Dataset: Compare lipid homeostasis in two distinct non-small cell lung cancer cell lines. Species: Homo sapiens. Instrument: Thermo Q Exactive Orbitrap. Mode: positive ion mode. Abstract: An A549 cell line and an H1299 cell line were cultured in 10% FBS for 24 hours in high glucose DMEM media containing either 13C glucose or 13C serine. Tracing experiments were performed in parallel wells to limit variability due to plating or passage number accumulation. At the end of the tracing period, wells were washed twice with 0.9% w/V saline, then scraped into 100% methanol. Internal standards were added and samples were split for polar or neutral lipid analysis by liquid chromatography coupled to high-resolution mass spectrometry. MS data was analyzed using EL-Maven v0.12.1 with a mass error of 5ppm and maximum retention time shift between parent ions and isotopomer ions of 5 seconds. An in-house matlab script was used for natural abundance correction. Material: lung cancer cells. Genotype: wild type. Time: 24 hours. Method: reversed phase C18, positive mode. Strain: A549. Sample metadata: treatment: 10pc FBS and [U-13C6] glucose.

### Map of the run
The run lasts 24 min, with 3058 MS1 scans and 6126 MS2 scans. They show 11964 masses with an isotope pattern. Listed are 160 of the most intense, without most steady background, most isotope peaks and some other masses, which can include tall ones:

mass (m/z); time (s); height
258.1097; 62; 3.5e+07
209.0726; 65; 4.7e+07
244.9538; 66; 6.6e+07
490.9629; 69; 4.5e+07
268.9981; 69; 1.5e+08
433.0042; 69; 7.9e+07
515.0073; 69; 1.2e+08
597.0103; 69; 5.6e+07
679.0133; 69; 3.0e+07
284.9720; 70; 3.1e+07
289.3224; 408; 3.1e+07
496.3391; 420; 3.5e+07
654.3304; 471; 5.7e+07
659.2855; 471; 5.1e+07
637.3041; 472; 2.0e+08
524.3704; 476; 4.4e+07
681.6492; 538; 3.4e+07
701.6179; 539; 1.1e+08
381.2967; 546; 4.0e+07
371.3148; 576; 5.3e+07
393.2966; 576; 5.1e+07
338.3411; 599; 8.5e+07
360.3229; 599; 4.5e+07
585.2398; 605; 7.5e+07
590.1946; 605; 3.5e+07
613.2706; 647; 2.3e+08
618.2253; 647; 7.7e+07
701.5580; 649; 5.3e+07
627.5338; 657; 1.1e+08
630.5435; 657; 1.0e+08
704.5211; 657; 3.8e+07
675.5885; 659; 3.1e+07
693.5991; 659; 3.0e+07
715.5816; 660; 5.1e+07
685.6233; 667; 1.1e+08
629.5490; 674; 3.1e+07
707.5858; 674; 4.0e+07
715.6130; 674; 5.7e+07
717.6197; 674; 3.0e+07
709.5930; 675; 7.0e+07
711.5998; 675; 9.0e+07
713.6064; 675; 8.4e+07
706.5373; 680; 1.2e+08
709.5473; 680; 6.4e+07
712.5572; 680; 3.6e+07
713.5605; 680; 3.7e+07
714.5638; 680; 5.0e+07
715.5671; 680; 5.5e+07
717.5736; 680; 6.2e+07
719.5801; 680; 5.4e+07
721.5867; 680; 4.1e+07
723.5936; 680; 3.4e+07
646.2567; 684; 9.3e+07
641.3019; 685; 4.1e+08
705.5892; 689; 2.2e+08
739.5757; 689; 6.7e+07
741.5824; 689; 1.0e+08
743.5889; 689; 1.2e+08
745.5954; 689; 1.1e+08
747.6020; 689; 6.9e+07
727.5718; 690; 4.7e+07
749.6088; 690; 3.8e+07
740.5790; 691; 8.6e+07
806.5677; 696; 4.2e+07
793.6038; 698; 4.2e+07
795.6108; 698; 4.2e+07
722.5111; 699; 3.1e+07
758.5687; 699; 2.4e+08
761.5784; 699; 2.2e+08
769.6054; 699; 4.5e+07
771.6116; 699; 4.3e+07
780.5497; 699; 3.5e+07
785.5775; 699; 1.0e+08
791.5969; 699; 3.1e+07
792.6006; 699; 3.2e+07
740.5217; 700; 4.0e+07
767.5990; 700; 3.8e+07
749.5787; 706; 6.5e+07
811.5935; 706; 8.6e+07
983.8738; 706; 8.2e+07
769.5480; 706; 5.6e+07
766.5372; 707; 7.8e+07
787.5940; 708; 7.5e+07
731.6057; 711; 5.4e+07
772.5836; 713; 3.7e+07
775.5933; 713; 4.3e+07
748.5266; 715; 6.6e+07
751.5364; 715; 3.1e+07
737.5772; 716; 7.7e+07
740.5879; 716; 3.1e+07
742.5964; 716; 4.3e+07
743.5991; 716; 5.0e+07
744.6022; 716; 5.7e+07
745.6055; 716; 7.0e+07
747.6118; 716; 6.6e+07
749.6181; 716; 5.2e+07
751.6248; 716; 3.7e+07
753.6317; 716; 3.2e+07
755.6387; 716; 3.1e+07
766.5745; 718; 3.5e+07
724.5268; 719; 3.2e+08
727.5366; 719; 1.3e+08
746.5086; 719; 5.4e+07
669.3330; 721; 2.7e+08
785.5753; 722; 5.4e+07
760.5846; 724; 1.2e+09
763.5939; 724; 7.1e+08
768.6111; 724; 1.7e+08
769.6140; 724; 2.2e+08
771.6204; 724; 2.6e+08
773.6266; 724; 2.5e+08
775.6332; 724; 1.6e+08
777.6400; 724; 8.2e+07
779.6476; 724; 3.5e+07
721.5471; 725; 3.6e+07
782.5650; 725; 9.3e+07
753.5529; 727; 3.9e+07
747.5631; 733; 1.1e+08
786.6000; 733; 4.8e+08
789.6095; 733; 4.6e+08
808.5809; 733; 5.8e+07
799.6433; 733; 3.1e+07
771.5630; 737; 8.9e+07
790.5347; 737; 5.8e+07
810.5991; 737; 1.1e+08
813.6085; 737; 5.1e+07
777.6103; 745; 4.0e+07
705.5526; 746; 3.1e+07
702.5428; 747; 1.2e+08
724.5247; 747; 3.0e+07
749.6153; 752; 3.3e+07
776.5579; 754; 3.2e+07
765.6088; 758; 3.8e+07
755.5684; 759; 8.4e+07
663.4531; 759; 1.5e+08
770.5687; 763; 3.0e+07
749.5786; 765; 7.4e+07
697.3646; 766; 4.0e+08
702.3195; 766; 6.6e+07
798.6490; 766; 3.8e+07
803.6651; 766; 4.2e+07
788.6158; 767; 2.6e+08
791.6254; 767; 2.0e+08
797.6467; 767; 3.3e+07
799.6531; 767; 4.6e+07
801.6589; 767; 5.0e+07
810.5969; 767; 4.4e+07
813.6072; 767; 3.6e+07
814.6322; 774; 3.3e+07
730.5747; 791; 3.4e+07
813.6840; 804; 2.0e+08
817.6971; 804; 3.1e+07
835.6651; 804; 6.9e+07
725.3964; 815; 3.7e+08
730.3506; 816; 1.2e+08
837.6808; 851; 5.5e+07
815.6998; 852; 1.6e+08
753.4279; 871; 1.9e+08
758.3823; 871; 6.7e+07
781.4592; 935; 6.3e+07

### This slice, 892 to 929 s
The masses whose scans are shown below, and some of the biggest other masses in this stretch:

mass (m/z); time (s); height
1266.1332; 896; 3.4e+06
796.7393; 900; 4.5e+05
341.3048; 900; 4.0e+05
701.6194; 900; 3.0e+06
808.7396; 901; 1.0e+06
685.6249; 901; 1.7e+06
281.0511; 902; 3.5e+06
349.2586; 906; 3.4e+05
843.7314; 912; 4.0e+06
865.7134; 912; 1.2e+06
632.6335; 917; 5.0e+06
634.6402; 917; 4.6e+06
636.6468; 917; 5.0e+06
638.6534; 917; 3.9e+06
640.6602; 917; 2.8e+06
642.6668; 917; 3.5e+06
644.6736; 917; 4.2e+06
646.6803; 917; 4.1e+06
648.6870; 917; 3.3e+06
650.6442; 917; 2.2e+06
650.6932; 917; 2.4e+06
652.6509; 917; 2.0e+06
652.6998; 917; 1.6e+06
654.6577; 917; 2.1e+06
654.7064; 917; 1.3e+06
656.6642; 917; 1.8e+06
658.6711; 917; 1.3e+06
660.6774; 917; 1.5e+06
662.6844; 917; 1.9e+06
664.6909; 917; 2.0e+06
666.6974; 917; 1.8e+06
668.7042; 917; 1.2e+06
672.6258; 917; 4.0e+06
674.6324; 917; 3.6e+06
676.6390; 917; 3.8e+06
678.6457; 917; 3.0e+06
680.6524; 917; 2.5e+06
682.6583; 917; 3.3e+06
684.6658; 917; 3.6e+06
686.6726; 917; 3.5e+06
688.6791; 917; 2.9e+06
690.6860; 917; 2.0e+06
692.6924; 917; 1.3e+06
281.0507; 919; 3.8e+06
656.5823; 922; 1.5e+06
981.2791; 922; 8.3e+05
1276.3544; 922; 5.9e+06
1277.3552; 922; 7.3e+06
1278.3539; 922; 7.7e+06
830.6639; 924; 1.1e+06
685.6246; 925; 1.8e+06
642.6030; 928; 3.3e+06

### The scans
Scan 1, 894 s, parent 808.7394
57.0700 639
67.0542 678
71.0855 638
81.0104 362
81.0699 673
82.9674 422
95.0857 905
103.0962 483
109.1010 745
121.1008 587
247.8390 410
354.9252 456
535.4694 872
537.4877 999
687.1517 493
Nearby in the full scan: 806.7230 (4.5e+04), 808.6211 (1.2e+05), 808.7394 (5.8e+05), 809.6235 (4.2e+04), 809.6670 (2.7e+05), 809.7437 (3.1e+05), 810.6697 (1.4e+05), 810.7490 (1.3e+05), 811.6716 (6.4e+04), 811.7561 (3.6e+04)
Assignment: Best ion formula, uncertain: C50H98NO6+.

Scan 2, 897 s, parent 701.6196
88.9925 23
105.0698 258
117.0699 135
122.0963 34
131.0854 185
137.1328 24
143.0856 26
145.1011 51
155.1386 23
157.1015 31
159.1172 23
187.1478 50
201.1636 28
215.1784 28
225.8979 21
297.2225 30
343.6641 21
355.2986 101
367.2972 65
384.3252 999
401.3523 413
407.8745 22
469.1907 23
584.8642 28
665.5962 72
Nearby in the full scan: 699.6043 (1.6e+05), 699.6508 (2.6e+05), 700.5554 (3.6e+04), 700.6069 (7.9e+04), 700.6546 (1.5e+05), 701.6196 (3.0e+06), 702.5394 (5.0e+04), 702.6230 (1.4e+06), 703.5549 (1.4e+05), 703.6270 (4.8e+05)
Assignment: Best ion formula, uncertain: C44H81N2O4+. Confidence 0.67. Likely class: Fatty Acyls.
Possible structures for C44H80N2O4 [M+H]+ (probability): CCCCCCC(O)CCCCCCCCCCC(=O)NCc1cccc(CNC(=O)CCCCCCCCCCC(O)CCCCCC)c1 0.47 | other 0.53

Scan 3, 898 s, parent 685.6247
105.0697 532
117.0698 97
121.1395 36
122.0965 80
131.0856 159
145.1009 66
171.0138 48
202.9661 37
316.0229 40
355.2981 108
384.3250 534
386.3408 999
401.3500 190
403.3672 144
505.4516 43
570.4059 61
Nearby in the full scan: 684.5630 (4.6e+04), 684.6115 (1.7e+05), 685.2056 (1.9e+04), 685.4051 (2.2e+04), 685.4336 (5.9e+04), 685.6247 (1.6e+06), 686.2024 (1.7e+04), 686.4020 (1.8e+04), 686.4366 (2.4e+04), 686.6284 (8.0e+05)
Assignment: Best ion formula, uncertain: C44H81N2O3+. Confidence 0.67.
Possible structures for C44H80N2O3 [M+H]+ (probability): CCCCCCCCCCCCCCCCCC(=O)NCc1cccc(CNC(=O)CCCCCCCCCCC(O)CCCCCC)c1 0.15 | CCCCCCCCCCCCCCCCCC(=O)NCc1ccc(CNC(=O)CCCCCCCCCCC(O)CCCCCC)cc1 (in silico) 0.04 | other 0.81

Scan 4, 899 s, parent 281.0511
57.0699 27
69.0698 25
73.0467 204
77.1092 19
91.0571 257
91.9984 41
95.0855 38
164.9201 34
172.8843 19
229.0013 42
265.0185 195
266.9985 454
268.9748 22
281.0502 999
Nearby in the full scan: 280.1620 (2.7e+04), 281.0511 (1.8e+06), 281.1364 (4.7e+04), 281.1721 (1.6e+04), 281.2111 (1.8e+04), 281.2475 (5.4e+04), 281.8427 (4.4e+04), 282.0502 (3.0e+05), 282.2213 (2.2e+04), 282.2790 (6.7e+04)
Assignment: Likely siloxane background ion. Confidence 0.95.

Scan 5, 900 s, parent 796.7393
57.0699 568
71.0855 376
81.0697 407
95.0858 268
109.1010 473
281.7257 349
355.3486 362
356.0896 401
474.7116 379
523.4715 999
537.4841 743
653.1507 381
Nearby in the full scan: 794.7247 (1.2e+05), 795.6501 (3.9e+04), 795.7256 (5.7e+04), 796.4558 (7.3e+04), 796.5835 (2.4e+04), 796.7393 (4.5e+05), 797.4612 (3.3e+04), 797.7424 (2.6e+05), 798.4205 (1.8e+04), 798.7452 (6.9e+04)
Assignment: Level 3: TG 46:0 | C49H94O6 | [M+NH4]+. Only the total of carbons and double bonds is known.

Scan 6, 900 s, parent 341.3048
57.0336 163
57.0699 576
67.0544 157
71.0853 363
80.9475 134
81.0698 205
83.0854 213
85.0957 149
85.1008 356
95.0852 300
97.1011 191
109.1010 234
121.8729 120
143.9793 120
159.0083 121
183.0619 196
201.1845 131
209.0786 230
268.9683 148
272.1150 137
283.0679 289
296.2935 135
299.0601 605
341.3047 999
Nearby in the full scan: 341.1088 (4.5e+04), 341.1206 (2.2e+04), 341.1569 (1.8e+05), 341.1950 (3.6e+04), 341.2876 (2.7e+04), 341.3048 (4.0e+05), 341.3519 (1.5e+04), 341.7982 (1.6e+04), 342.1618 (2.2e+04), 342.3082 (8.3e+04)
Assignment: The ion is C21H41O3+. Confidence 1.00. Likely class: Glycerolipids.

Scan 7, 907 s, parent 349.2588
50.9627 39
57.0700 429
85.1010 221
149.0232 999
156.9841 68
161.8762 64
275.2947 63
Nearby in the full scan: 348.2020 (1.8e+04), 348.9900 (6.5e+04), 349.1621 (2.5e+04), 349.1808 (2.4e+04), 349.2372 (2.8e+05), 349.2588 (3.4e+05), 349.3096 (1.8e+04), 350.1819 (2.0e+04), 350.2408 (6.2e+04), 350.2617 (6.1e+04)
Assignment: Assigned product ions: 85.1010 C6H13+, 57.0700 C4H9+. Best ion formula, uncertain: C18H37O6+. The spectrum may be mixed.

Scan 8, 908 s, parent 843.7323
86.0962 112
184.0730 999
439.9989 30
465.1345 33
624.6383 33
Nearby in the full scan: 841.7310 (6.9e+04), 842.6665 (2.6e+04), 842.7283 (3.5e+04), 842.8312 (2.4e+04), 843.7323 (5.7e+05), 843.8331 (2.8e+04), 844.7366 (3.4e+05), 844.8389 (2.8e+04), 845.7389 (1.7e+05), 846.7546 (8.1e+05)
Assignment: [M+H]+ of SM 44:1;O2, C49H99N2O6P (rule-based lipid annotation). Only the total of carbons and double bonds is known.

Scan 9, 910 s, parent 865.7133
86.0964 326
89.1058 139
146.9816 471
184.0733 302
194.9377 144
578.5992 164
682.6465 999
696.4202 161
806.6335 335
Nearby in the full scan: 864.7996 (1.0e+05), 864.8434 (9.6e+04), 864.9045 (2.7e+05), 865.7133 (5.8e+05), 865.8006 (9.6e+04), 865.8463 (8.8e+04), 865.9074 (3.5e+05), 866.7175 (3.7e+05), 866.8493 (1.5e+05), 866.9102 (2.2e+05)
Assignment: Appears at about the same time as scan 8, and the two masses fit one molecule, C49H99N2O6P, as [M+H]+ there and [M+Na]+ here. Tentatively the lipid SM 44:1;O2 (C49H99N2O6P, [M+Na]+). Confidence 0.57.

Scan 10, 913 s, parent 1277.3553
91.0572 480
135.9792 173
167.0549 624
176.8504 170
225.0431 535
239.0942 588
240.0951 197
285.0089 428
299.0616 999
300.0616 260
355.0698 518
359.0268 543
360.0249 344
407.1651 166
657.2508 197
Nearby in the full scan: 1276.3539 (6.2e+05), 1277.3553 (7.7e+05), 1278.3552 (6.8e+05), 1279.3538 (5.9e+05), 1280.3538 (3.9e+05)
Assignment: Likely siloxane background ion. Confidence 0.95.

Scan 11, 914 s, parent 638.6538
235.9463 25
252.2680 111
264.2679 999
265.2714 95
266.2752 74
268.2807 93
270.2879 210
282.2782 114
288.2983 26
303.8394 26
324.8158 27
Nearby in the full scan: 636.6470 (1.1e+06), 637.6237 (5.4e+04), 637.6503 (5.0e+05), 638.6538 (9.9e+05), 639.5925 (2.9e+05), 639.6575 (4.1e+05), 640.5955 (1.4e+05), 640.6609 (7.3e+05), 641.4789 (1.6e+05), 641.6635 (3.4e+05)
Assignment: Tentative formulas, best first: C40H84N3O2+ 0.08. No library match.

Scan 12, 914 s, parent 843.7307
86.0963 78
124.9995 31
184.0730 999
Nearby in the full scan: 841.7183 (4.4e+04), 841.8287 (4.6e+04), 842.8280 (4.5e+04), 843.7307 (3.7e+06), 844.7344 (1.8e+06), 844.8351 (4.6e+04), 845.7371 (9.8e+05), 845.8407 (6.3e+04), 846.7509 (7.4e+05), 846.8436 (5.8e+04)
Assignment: SM 44:1;O2, C49H99N2O6P, [M+H]+; sphingomyelin by its class-specific fragments. Only the total of carbons and double bonds is known.

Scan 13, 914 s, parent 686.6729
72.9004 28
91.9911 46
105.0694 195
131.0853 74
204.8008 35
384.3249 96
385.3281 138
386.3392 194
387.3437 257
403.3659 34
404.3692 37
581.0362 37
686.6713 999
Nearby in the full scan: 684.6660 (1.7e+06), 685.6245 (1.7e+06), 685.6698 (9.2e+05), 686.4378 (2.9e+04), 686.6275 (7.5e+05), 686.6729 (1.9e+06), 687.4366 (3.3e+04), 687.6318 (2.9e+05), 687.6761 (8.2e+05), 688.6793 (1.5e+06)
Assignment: By mass alone: 131.0853 C10H11+, 105.0694 C8H9+. No confident formula. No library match.

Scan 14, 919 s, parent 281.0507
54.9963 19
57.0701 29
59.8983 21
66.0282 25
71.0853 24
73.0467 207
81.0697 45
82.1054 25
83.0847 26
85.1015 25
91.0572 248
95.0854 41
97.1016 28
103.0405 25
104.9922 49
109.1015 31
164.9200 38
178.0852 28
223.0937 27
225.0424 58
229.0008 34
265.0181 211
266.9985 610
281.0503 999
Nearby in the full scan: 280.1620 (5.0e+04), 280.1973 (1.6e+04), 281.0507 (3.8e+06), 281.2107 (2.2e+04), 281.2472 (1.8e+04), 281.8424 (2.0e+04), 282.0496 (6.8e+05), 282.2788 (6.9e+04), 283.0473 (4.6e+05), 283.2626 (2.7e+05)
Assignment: Likely siloxane background ion. Confidence 0.95.

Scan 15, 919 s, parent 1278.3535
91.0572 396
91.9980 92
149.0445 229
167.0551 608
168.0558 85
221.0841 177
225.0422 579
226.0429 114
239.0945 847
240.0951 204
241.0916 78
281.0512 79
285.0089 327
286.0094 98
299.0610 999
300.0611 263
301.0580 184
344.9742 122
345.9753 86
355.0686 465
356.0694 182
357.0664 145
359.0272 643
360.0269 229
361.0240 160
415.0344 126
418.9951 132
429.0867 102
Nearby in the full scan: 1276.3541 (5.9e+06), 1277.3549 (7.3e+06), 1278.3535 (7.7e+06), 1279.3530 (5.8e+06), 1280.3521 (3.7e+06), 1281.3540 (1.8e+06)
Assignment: Likely siloxane background ion. Confidence 0.95.

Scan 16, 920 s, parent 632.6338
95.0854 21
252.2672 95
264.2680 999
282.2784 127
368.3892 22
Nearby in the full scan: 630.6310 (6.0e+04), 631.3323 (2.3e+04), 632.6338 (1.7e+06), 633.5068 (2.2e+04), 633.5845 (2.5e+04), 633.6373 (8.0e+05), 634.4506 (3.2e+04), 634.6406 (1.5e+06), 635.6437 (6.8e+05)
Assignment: Fragment formulas: 282.2784 C18H36NO+, 264.2680 C18H34N+, 252.2672 C17H34N+. [M+H-H2O]+ of Cer 18:1;O2/24:0, C42H83NO3 (rule-based lipid annotation). Double-bond positions are not determined.

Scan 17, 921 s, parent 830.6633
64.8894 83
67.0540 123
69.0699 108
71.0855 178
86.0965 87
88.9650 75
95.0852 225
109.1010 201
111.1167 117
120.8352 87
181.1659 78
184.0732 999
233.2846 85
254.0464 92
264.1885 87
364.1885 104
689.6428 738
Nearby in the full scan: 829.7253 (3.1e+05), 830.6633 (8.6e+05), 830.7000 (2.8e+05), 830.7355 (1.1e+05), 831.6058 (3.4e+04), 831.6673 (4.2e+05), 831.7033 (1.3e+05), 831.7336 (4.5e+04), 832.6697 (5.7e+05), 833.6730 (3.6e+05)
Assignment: The ion is C47H93NO8P+. Confidence 1.00. Likely class: Glycerophospholipids.

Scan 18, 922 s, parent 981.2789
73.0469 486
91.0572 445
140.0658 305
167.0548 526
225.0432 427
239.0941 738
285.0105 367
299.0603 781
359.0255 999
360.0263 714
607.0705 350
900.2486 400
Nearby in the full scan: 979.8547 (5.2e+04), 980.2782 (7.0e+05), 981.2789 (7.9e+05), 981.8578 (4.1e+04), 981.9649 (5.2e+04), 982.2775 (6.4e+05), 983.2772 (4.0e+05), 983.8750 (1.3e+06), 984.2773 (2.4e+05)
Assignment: Likely siloxane background ion. Confidence 0.95.

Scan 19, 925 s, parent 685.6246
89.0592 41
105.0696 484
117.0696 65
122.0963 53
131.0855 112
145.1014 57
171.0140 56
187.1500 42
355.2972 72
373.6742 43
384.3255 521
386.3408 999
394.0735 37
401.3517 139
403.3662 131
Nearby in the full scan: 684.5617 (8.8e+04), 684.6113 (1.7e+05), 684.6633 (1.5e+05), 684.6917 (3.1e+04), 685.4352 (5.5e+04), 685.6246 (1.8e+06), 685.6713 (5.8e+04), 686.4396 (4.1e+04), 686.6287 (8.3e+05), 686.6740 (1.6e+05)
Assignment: Assigned product ions: 401.3517 C26H45N2O+, 386.3408 C26H44NO+, 384.3255 C26H42NO+, 105.0696 C8H9+. Best ion formula, uncertain: C44H81N2O3+. Confidence 0.67.
Possible structures for C44H80N2O3 [M+H]+ (probability): CCCCCCCCCCCCCCCCCC(=O)NCc1cccc(CNC(=O)CCCCCCCCCCC(O)CCCCCC)c1 0.15 | CCCCCCCCCCCCCCCCCC(=O)NCc1ccc(CNC(=O)CCCCCCCCCCC(O)CCCCCC)cc1 (in silico) 0.04 | other 0.81

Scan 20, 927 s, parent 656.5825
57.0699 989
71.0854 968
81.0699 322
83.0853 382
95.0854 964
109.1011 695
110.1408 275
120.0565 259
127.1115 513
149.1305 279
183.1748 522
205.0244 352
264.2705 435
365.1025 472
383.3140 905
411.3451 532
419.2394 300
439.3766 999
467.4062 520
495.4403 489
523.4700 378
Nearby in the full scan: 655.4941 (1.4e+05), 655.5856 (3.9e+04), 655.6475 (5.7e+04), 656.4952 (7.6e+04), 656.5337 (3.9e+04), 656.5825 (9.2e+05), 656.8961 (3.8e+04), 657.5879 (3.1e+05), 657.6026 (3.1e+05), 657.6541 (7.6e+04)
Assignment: triacylglycerol; TG 36:0; C39H74O6; [M+NH4]+. Only the total of carbons and double bonds is known.

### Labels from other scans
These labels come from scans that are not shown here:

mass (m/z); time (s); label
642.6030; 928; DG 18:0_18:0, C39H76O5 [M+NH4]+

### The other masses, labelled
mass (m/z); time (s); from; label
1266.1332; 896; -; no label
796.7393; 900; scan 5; TG 46:0, C49H94O6 [M+NH4]+
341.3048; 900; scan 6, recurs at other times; C21H41O3+ (perhaps background, or a peak's tail)
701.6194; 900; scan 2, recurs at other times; tentatively C44H81N2O4+ (perhaps background, or a peak's tail)
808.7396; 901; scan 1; tentatively C50H98NO6+
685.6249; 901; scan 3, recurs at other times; tentatively C44H81N2O3+ (perhaps background, or a peak's tail)
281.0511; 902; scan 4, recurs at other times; probably a siloxane background ion (perhaps background, or a peak's tail)
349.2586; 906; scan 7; tentatively C18H37O6+ (the spectrum may be mixed)
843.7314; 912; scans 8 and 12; SM 44:1;O2, C49H99N2O6P [M+H]+
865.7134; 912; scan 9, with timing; probably [M+Na]+ of the molecule that gives 843.7314 (SM 44:1;O2)
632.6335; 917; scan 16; Cer 18:1;O2/24:0, C42H83NO3 [M+H-H2O]+
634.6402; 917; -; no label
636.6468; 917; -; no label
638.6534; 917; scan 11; no label
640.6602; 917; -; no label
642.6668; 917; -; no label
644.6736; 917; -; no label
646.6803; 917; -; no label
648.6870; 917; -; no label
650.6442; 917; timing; probably [M+H]+ of the molecule that gives 632.6335 (Cer 18:1;O2/24:0)
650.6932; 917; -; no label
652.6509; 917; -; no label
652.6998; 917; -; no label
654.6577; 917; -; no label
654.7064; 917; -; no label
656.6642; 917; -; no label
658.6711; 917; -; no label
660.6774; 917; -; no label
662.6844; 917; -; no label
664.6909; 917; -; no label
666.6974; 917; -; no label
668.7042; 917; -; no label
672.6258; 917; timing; probably [M+Na]+ of the molecule that gives 632.6335 (Cer 18:1;O2/24:0)
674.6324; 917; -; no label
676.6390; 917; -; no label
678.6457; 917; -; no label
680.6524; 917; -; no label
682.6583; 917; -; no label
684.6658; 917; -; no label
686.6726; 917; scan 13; no label
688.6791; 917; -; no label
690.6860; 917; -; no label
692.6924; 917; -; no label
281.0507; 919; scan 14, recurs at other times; probably a siloxane background ion (perhaps background, or a peak's tail)
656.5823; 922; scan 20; TG 36:0, C39H74O6 [M+NH4]+
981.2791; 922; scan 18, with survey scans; probably an isotope peak of 980.2785
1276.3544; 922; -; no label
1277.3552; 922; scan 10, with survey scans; probably an isotope peak of 1276.3544
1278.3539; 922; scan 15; probably a siloxane background ion
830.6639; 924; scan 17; C47H93NO8P+
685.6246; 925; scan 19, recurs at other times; tentatively C44H81N2O3+ (perhaps background, or a peak's tail)

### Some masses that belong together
- At 912 s, 2 masses probably come from one molecule, SM 44:1;O2 (C49H99N2O6P): 843.7314 [M+H]+ and 865.7134 [M+Na]+.
- At 917 s, 3 masses probably come from one molecule, Cer 18:1;O2/24:0 (C42H83NO3): 632.6335 [M+H-H2O]+, 650.6442 [M+H]+ and 672.6258 [M+Na]+.